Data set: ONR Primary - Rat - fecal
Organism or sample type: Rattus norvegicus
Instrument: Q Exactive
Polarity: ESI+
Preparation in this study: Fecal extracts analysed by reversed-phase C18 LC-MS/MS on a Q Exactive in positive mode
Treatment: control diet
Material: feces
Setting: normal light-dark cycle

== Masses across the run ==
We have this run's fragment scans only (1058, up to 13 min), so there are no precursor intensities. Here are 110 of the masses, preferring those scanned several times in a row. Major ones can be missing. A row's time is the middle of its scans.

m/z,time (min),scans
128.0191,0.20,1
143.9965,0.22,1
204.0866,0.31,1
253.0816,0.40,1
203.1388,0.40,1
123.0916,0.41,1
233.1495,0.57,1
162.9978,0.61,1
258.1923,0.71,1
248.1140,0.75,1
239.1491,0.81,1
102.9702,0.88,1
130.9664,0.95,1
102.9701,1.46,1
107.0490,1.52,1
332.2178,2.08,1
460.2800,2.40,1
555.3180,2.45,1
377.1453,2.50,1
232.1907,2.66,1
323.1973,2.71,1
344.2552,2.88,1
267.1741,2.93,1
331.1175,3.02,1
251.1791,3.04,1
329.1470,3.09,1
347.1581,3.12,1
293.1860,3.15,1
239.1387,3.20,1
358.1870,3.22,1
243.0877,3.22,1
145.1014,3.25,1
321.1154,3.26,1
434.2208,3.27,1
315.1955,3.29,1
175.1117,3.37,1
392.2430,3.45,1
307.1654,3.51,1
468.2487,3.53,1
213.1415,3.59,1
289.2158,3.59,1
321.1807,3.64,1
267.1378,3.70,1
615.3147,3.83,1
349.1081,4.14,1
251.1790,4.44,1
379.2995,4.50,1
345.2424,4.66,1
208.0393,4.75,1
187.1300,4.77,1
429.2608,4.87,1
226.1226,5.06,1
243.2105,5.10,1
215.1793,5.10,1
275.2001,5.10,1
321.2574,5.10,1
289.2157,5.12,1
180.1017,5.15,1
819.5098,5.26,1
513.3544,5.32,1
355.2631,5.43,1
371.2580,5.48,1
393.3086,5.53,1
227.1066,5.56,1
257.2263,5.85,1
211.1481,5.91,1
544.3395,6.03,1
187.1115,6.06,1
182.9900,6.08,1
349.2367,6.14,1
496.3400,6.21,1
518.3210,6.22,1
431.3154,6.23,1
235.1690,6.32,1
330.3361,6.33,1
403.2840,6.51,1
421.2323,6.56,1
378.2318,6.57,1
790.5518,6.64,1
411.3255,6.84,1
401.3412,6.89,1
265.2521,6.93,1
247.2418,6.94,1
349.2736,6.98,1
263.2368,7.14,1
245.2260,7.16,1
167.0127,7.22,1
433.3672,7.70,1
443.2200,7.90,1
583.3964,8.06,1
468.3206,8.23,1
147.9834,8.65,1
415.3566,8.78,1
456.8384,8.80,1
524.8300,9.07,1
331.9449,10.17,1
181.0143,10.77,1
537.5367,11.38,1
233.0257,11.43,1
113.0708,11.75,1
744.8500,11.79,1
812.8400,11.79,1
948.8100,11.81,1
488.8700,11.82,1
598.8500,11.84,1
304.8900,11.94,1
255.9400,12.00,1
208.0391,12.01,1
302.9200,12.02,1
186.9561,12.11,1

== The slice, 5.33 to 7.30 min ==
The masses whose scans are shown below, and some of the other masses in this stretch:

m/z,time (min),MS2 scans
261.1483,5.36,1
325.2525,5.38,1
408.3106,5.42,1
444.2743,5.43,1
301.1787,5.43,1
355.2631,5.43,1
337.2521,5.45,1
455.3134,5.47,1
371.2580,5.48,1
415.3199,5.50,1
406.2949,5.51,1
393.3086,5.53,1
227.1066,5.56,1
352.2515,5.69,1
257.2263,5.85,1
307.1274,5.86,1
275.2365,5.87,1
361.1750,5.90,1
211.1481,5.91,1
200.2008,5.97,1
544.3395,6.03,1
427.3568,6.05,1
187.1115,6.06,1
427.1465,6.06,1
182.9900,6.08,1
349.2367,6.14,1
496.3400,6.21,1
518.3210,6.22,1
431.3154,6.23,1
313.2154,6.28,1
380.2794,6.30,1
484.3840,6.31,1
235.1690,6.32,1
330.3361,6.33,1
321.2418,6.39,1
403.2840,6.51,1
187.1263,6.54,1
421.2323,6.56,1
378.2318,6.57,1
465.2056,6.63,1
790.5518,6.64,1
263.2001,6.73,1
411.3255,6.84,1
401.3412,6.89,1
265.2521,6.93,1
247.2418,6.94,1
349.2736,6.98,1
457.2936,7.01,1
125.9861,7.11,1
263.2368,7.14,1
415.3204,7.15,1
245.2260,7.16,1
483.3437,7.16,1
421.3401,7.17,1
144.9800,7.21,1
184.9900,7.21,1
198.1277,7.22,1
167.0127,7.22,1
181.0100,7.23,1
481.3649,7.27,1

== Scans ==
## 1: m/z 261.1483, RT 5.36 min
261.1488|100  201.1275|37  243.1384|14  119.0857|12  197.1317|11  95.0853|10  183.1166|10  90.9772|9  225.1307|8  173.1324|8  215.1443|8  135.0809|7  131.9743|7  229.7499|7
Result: The ion is C16H21O3+.
Peak formulas, by exact mass:
  m/z 95.0853 C7H11+
  m/z 119.0857 C9H11+
  m/z 135.0809 C9H11O+
  m/z 173.1324 C13H17+
  m/z 183.1166 C14H15+
  m/z 197.1317 C15H17+
  m/z 201.1275 C14H17O+
  m/z 243.1384 C16H19O2+
  m/z 261.1488 C16H21O3+ precursor

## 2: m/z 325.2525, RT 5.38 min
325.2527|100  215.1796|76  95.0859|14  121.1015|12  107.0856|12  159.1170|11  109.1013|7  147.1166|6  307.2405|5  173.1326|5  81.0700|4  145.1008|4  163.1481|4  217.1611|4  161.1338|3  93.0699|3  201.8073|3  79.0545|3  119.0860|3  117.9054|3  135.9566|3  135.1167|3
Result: The ion is C23H33O+.
Peak formulas, by exact mass:
  m/z 79.0545 C6H7+
  m/z 81.0700 C6H9+
  m/z 93.0699 C7H9+
  m/z 95.0859 C7H11+
  m/z 107.0856 C8H11+
  m/z 109.1013 C8H13+
  m/z 119.0860 C9H11+
  m/z 121.1015 C9H13+
  m/z 145.1008 C11H13+
  m/z 147.1166 C11H15+
  m/z 159.1170 C12H15+
  m/z 163.1481 C12H19+
  m/z 173.1326 C13H17+
  m/z 215.1796 C16H23+
  m/z 325.2527 C23H33O+ precursor

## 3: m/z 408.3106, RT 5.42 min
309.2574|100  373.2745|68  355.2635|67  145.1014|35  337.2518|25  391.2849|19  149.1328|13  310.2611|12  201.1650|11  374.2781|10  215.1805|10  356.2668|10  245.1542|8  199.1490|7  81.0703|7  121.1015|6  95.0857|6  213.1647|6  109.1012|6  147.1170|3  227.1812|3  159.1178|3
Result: Tentative: 12-Ketolithocholic acid (C24H38O4, [M+NH4]+), CC(CCC(=O)O)C1CCC2C3CCC4CC(O)CCC4(C)C3CC(=O)C12C, or a close isomer. (Lipids and lipid-like molecules / Steroids and steroid derivatives).
Peak formulas, by exact mass:
  m/z 81.0703 C6H9+
  m/z 95.0857 C7H11+
  m/z 109.1012 C8H13+
  m/z 121.1015 C9H13+
  m/z 145.1014 C11H13+
  m/z 147.1170 C11H15+
  m/z 149.1328 C11H17+
  m/z 159.1178 C12H15+
  m/z 199.1490 C15H19+
  m/z 213.1647 C16H21+
  m/z 215.1805 C16H23+
  m/z 309.2574 C23H33+
  m/z 337.2518 C24H33O+
  m/z 355.2635 C24H35O2+
  m/z 373.2745 C24H37O3+
  m/z 391.2849 C24H39O4+

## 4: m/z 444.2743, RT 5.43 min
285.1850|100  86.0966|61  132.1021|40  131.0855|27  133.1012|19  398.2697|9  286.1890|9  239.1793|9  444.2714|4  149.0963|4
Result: Ion C26H38NO5+, likely [M+H]+ of C26H37NO5; structure open. Likely class: Prenol lipids.
Peak formulas, by exact mass:
  m/z 86.0966 C5H12N+
  m/z 131.0855 C10H11+
  m/z 132.1021 C6H14NO2+
  m/z 133.1012 C10H13+
  m/z 239.1793 C18H23+
  m/z 285.1850 C19H25O2+
  m/z 398.2697 C25H36NO3+
  m/z 444.2714 C26H38NO5+ precursor
Chance of each structure for C26H37NO5 [M+H]+:
  CCC(C)C(NC(=O)C(C)c1ccc2c(c1)CCC1C(C)(C(=O)O)CCCC21C)C(=O)O (in silico) 0.10
  not listed 0.90

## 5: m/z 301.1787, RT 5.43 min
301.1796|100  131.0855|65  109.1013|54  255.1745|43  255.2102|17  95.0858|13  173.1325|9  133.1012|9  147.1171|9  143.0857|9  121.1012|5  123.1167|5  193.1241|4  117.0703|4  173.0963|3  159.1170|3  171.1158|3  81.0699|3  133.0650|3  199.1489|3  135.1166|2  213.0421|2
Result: Ion C19H25O3+, likely [M+H]+ of C19H24O3; structure open. Likely class: Prenol lipids.
Peak formulas, by exact mass:
  m/z 81.0699 C6H9+
  m/z 95.0858 C7H11+
  m/z 109.1013 C8H13+
  m/z 117.0703 C9H9+
  m/z 121.1012 C9H13+
  m/z 123.1167 C9H15+
  m/z 131.0855 C10H11+
  m/z 133.1012 C10H13+
  m/z 143.0857 C11H11+
  m/z 147.1171 C11H15+
  m/z 159.1170 C12H15+
  m/z 173.0963 C12H13O+
  m/z 173.1325 C13H17+
  m/z 255.1745 C18H23O+
  m/z 301.1796 C19H25O3+ precursor
Chance of each structure for C19H24O3 [M+H]+:
  Angustanoic acid G, CC(=O)c1ccc2c(c1)CCC1C(C)(C(=O)O)CCCC21C 0.49
  not listed 0.51

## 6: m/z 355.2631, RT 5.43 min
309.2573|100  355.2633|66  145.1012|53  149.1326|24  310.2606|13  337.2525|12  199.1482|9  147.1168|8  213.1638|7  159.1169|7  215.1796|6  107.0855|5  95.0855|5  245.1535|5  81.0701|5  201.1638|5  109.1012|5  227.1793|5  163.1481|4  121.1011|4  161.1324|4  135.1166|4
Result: Comes out with scan 3, and together they fit one molecule, C24H38O4, as [M+NH4]+ there and [M+H-2H2O]+ here. That would make the ion C24H35O2+.
Peak formulas, by exact mass:
  m/z 81.0701 C6H9+
  m/z 95.0855 C7H11+
  m/z 107.0855 C8H11+
  m/z 109.1012 C8H13+
  m/z 121.1011 C9H13+
  m/z 145.1012 C11H13+
  m/z 147.1168 C11H15+
  m/z 149.1326 C11H17+
  m/z 159.1169 C12H15+
  m/z 161.1324 C12H17+
  m/z 163.1481 C12H19+
  m/z 199.1482 C15H19+
  m/z 201.1638 C15H21+
  m/z 213.1638 C16H21+
  m/z 215.1796 C16H23+
  m/z 227.1793 C17H23+
  m/z 245.1535 C16H21O2+
  m/z 309.2573 C23H33+
  m/z 337.2525 C24H33O+
  m/z 355.2633 C24H35O2+ precursor

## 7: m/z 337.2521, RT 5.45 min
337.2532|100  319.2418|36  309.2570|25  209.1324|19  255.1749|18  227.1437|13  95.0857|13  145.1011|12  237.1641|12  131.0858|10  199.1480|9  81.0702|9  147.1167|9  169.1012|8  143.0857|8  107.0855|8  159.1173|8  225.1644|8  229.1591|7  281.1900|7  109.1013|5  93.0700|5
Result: The ion is C24H33O+.
Peak formulas, by exact mass:
  m/z 81.0702 C6H9+
  m/z 93.0700 C7H9+
  m/z 95.0857 C7H11+
  m/z 107.0855 C8H11+
  m/z 109.1013 C8H13+
  m/z 131.0858 C10H11+
  m/z 143.0857 C11H11+
  m/z 145.1011 C11H13+
  m/z 147.1167 C11H15+
  m/z 159.1173 C12H15+
  m/z 169.1012 C13H13+
  m/z 199.1480 C15H19+
  m/z 209.1324 C16H17+
  m/z 225.1644 C17H21+
  m/z 227.1437 C16H19O+
  m/z 229.1591 C16H21O+
  m/z 237.1641 C18H21+
  m/z 255.1749 C18H23O+
  m/z 281.1900 C20H25O+
  m/z 309.2570 C23H33+
  m/z 319.2418 C24H31+
  m/z 337.2532 C24H33O+ precursor

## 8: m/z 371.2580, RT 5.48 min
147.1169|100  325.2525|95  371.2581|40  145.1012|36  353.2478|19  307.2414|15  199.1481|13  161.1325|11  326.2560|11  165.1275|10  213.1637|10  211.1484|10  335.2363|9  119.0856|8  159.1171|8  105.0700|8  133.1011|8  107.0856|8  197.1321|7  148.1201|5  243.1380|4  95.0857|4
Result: The ion is C24H35O3+. Likely class: Steroids and steroid derivatives.
Peak formulas, by exact mass:
  m/z 95.0857 C7H11+
  m/z 105.0700 C8H9+
  m/z 107.0856 C8H11+
  m/z 119.0856 C9H11+
  m/z 133.1011 C10H13+
  m/z 145.1012 C11H13+
  m/z 147.1169 C11H15+
  m/z 159.1171 C12H15+
  m/z 161.1325 C12H17+
  m/z 165.1275 C11H17O+
  m/z 197.1321 C15H17+
  m/z 199.1481 C15H19+
  m/z 211.1484 C16H19+
  m/z 213.1637 C16H21+
  m/z 243.1380 C16H19O2+
  m/z 307.2414 C23H31+
  m/z 325.2525 C23H33O+
  m/z 335.2363 C24H31O+
  m/z 353.2478 C24H33O2+
  m/z 371.2581 C24H35O3+ precursor

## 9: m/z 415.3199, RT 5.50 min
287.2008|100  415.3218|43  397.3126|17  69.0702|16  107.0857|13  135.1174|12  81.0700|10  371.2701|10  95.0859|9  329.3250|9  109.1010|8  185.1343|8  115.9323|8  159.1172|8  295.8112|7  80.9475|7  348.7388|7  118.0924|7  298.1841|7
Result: The ion is C27H43O3+.
Peak formulas, by exact mass:
  m/z 69.0702 C5H9+
  m/z 81.0700 C6H9+
  m/z 95.0859 C7H11+
  m/z 107.0857 C8H11+
  m/z 109.1010 C8H13+
  m/z 135.1174 C10H15+
  m/z 159.1172 C12H15+
  m/z 287.2008 C19H27O2+
  m/z 415.3218 C27H43O3+ precursor
Chance of each structure:
  CC(C)CCC(=O)C(C)C1CCC2C3CC=C4CC(O)CC(=O)C4(C)C3CCC12C as [M+H]+ 0.13
  CC(C)CCCC(C)(O)C1C(O)CC2C3CCC4=CC(=O)CCC4(C)C3CCC21CO as [M+H-H2O]+ 0.04
  not listed 0.83

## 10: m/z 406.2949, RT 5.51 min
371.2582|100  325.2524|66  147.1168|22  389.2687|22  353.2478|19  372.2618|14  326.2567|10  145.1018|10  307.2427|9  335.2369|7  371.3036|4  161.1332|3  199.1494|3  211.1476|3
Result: The ion is C24H40NO4+. Likely class: Steroids and steroid derivatives.
Peak formulas, by exact mass:
  m/z 145.1018 C11H13+
  m/z 147.1168 C11H15+
  m/z 307.2427 C23H31+
  m/z 325.2524 C23H33O+
  m/z 335.2369 C24H31O+
  m/z 353.2478 C24H33O2+
  m/z 371.2582 C24H35O3+
  m/z 389.2687 C24H37O4+

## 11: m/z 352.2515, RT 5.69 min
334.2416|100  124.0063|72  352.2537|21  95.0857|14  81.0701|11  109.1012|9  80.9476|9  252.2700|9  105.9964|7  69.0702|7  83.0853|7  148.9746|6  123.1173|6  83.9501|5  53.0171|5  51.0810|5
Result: Ion C17H38NO4S+, likely [M+H]+ of C17H37NO4S; structure open. Likely class: Organic sulfonic acids and derivatives.
Peak formulas, by exact mass:
  m/z 69.0702 C5H9+
  m/z 81.0701 C6H9+
  m/z 83.0853 C6H11+
  m/z 95.0857 C7H11+
  m/z 105.9964 C2H4NO2S+
  m/z 109.1012 C8H13+
  m/z 123.1173 C9H15+
  m/z 124.0063 C2H6NO3S+
  m/z 334.2416 C17H36NO3S+
  m/z 352.2537 C17H38NO4S+ precursor

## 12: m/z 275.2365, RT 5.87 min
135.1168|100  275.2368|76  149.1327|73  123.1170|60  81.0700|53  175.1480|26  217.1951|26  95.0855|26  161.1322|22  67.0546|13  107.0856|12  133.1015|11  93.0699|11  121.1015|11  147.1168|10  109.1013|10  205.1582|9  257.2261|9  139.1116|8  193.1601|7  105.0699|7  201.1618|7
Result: Ion C19H31O+, likely [M+H]+ of C19H30O; structure open.
Peak formulas, by exact mass:
  m/z 67.0546 C5H7+
  m/z 81.0700 C6H9+
  m/z 93.0699 C7H9+
  m/z 95.0855 C7H11+
  m/z 105.0699 C8H9+
  m/z 107.0856 C8H11+
  m/z 109.1013 C8H13+
  m/z 121.1015 C9H13+
  m/z 123.1170 C9H15+
  m/z 133.1015 C10H13+
  m/z 135.1168 C10H15+
  m/z 139.1116 C9H15O+
  m/z 147.1168 C11H15+
  m/z 149.1327 C11H17+
  m/z 161.1322 C12H17+
  m/z 175.1480 C13H19+
  m/z 205.1582 C14H21O+
  m/z 217.1951 C16H25+
  m/z 257.2261 C19H29+
  m/z 275.2368 C19H31O+ precursor
Chance of each structure for C19H30O [M+H]+:
  Androstenol, CC12C=CCC1C1CCC3CC(O)CCC3(C)C1CC2 0.26
  not listed 0.74

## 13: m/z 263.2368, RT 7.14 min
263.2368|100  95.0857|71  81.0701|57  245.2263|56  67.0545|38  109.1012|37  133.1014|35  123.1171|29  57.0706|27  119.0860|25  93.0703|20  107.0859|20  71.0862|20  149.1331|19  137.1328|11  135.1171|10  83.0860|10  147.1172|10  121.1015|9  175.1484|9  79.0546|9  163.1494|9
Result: The ion is C18H31O+. Likely class: Fatty Acyls.
Peak formulas, by exact mass:
  m/z 57.0706 C4H9+
  m/z 67.0545 C5H7+
  m/z 71.0862 C5H11+
  m/z 79.0546 C6H7+
  m/z 81.0701 C6H9+
  m/z 83.0860 C6H11+
  m/z 93.0703 C7H9+
  m/z 95.0857 C7H11+
  m/z 107.0859 C8H11+
  m/z 109.1012 C8H13+
  m/z 119.0860 C9H11+
  m/z 121.1015 C9H13+
  m/z 123.1171 C9H15+
  m/z 133.1014 C10H13+
  m/z 135.1171 C10H15+
  m/z 137.1328 C10H17+
  m/z 147.1172 C11H15+
  m/z 149.1331 C11H17+
  m/z 175.1484 C13H19+
  m/z 245.2263 C18H29+
  m/z 263.2368 C18H31O+ precursor

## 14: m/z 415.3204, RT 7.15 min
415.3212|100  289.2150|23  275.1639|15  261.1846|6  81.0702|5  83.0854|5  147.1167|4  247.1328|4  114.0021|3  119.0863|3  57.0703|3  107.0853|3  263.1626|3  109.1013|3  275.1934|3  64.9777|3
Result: The ion is C27H43O3+.
Peak formulas, by exact mass:
  m/z 57.0703 C4H9+
  m/z 81.0702 C6H9+
  m/z 83.0854 C6H11+
  m/z 107.0853 C8H11+
  m/z 109.1013 C8H13+
  m/z 119.0863 C9H11+
  m/z 147.1167 C11H15+
  m/z 247.1328 C15H19O3+
  m/z 261.1846 C17H25O2+
  m/z 275.1639 C17H23O3+
  m/z 415.3212 C27H43O3+ precursor
Chance of each structure for C27H42O3 [M+H]+:
  CCCCCCC(C)(C)c1cc2c(c3c1CCCO3)C1CC(O)CCC1C(C)(C)O2 0.06
  CCCCCCC(C)(C)c1cc(OC(C)C)c2c(c1)OC(C)(C)C1CCC(=O)CC21 0.06
  C=C(CCC(C)C1CCC2=C3OC(=O)C4CC(O)CCC4(C)C3CCC21C)C(C)C 0.05
  not listed 0.83

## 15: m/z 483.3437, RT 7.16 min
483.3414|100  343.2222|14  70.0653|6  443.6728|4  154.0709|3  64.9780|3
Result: Small ions: 70.0653 C4H8N+. Ranked ion formulas (unconfirmed): C26H47N2O6+, score 0.09.

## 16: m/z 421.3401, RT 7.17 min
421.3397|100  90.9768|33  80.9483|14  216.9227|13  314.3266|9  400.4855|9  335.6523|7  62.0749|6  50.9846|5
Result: The ion is C23H46N2NaO3+. This ion alone may not settle the call.

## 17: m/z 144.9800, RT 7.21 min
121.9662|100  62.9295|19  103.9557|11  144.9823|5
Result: Reads as inorganic or metal-containing ion. This scan alone may not settle the call.

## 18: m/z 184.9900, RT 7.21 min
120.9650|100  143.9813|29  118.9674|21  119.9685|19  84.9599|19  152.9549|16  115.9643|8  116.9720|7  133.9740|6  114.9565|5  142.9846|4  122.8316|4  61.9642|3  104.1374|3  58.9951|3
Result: Reads as inorganic or metal-containing ion.

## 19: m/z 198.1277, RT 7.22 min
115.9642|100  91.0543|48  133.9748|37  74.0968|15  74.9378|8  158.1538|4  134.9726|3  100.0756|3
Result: The ion is C14H16N+. Much of the strong signal is not assigned to this ion.

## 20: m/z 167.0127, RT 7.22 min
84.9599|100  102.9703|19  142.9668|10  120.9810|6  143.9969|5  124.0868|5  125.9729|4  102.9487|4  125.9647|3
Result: Reads as inorganic or metal-containing ion.

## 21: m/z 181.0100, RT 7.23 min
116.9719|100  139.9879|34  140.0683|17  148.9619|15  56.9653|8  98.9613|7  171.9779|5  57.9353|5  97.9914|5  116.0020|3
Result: Reads as inorganic or metal-containing ion.

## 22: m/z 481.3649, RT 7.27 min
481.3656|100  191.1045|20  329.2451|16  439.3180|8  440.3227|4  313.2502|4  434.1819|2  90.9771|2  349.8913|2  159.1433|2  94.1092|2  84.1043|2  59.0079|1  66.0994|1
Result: Ion formula probably C30H50NaO3+.
Peak formulas, by exact mass:
  m/z 191.1045 C10H16NaO2+
  m/z 313.2502 C20H34NaO+
  m/z 329.2451 C20H34NaO2+
  m/z 439.3180 C27H44NaO3+
  m/z 481.3656 C30H50NaO3+ precursor

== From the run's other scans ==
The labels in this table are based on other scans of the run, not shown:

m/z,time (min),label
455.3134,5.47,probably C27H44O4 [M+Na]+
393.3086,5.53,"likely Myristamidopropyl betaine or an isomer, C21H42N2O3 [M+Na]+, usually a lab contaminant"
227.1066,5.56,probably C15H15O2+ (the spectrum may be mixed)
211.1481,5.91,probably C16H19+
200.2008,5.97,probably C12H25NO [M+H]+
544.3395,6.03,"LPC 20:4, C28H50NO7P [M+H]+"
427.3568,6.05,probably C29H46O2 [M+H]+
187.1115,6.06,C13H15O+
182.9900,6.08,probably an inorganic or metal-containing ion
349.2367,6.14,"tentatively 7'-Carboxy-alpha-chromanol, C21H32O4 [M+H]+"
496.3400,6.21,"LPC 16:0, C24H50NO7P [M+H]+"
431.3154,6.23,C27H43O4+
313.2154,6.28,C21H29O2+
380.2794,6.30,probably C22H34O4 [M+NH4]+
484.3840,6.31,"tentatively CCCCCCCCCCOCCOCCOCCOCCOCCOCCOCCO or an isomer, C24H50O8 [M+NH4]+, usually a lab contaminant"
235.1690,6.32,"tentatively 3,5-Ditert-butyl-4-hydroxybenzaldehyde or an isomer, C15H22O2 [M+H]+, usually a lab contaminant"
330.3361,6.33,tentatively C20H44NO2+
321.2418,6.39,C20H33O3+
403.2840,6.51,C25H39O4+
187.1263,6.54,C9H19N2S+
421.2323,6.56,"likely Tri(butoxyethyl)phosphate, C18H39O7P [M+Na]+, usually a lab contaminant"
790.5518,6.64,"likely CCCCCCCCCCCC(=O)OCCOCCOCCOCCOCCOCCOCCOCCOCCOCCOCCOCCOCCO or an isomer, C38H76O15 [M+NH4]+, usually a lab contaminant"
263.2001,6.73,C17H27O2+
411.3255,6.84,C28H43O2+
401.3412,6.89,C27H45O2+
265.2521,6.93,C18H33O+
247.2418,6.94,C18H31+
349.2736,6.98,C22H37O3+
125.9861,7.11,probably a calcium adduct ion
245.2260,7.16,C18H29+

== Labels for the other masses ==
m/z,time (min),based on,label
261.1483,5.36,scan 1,C16H21O3+
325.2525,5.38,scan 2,C23H33O+
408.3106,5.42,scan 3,"tentatively 12-Ketolithocholic acid or an isomer, C24H38O4 [M+NH4]+"
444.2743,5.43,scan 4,probably C26H37NO5 [M+H]+
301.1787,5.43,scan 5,probably C19H24O3 [M+H]+
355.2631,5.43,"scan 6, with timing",probably [M+H-2H2O]+ of the molecule that gives 408.3106 (tentatively 12-Ketolithocholic acid or an isomer)
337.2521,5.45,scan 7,C24H33O+
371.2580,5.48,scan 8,C24H35O3+
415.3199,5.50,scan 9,C27H43O3+
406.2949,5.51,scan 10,C24H40NO4+
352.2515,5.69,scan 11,probably C17H37NO4S [M+H]+
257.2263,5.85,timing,probably [M+H-H2O]+ of the molecule that gives 275.2365 (C19H30O)
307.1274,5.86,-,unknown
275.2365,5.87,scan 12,probably C19H30O [M+H]+
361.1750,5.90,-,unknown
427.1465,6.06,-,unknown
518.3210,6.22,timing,probably [M+Na]+ of the molecule that gives 496.3400 (LPC 16:0)
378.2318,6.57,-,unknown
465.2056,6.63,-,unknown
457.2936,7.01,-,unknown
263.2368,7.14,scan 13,C18H31O+
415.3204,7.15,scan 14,C27H43O3+
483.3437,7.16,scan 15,unknown
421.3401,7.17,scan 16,probably C23H46N2NaO3+
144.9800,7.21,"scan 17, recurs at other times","probably an inorganic or metal-containing ion (perhaps background, or a peak's tail)"
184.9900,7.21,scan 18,probably an inorganic or metal-containing ion
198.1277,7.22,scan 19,probably C14H16N+ (the spectrum may be mixed)
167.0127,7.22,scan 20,probably an inorganic or metal-containing ion
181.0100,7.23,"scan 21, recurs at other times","probably an inorganic or metal-containing ion (perhaps background, or a peak's tail)"
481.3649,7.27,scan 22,tentatively C30H50NaO3+

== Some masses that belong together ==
- At 5.42 min, 2 masses probably come from one molecule, tentatively 12-Ketolithocholic acid or an isomer (C24H38O4): 408.3106 [M+NH4]+ and 355.2631 [M+H-2H2O]+.
- At 5.87 min, 2 masses probably come from one molecule, C19H30O: 275.2365 [M+H]+ and 257.2263 [M+H-H2O]+.
- At 6.21 min, 2 masses probably come from one molecule, LPC 16:0 (C24H50NO7P): 496.3400 [M+H]+ and 518.3210 [M+Na]+.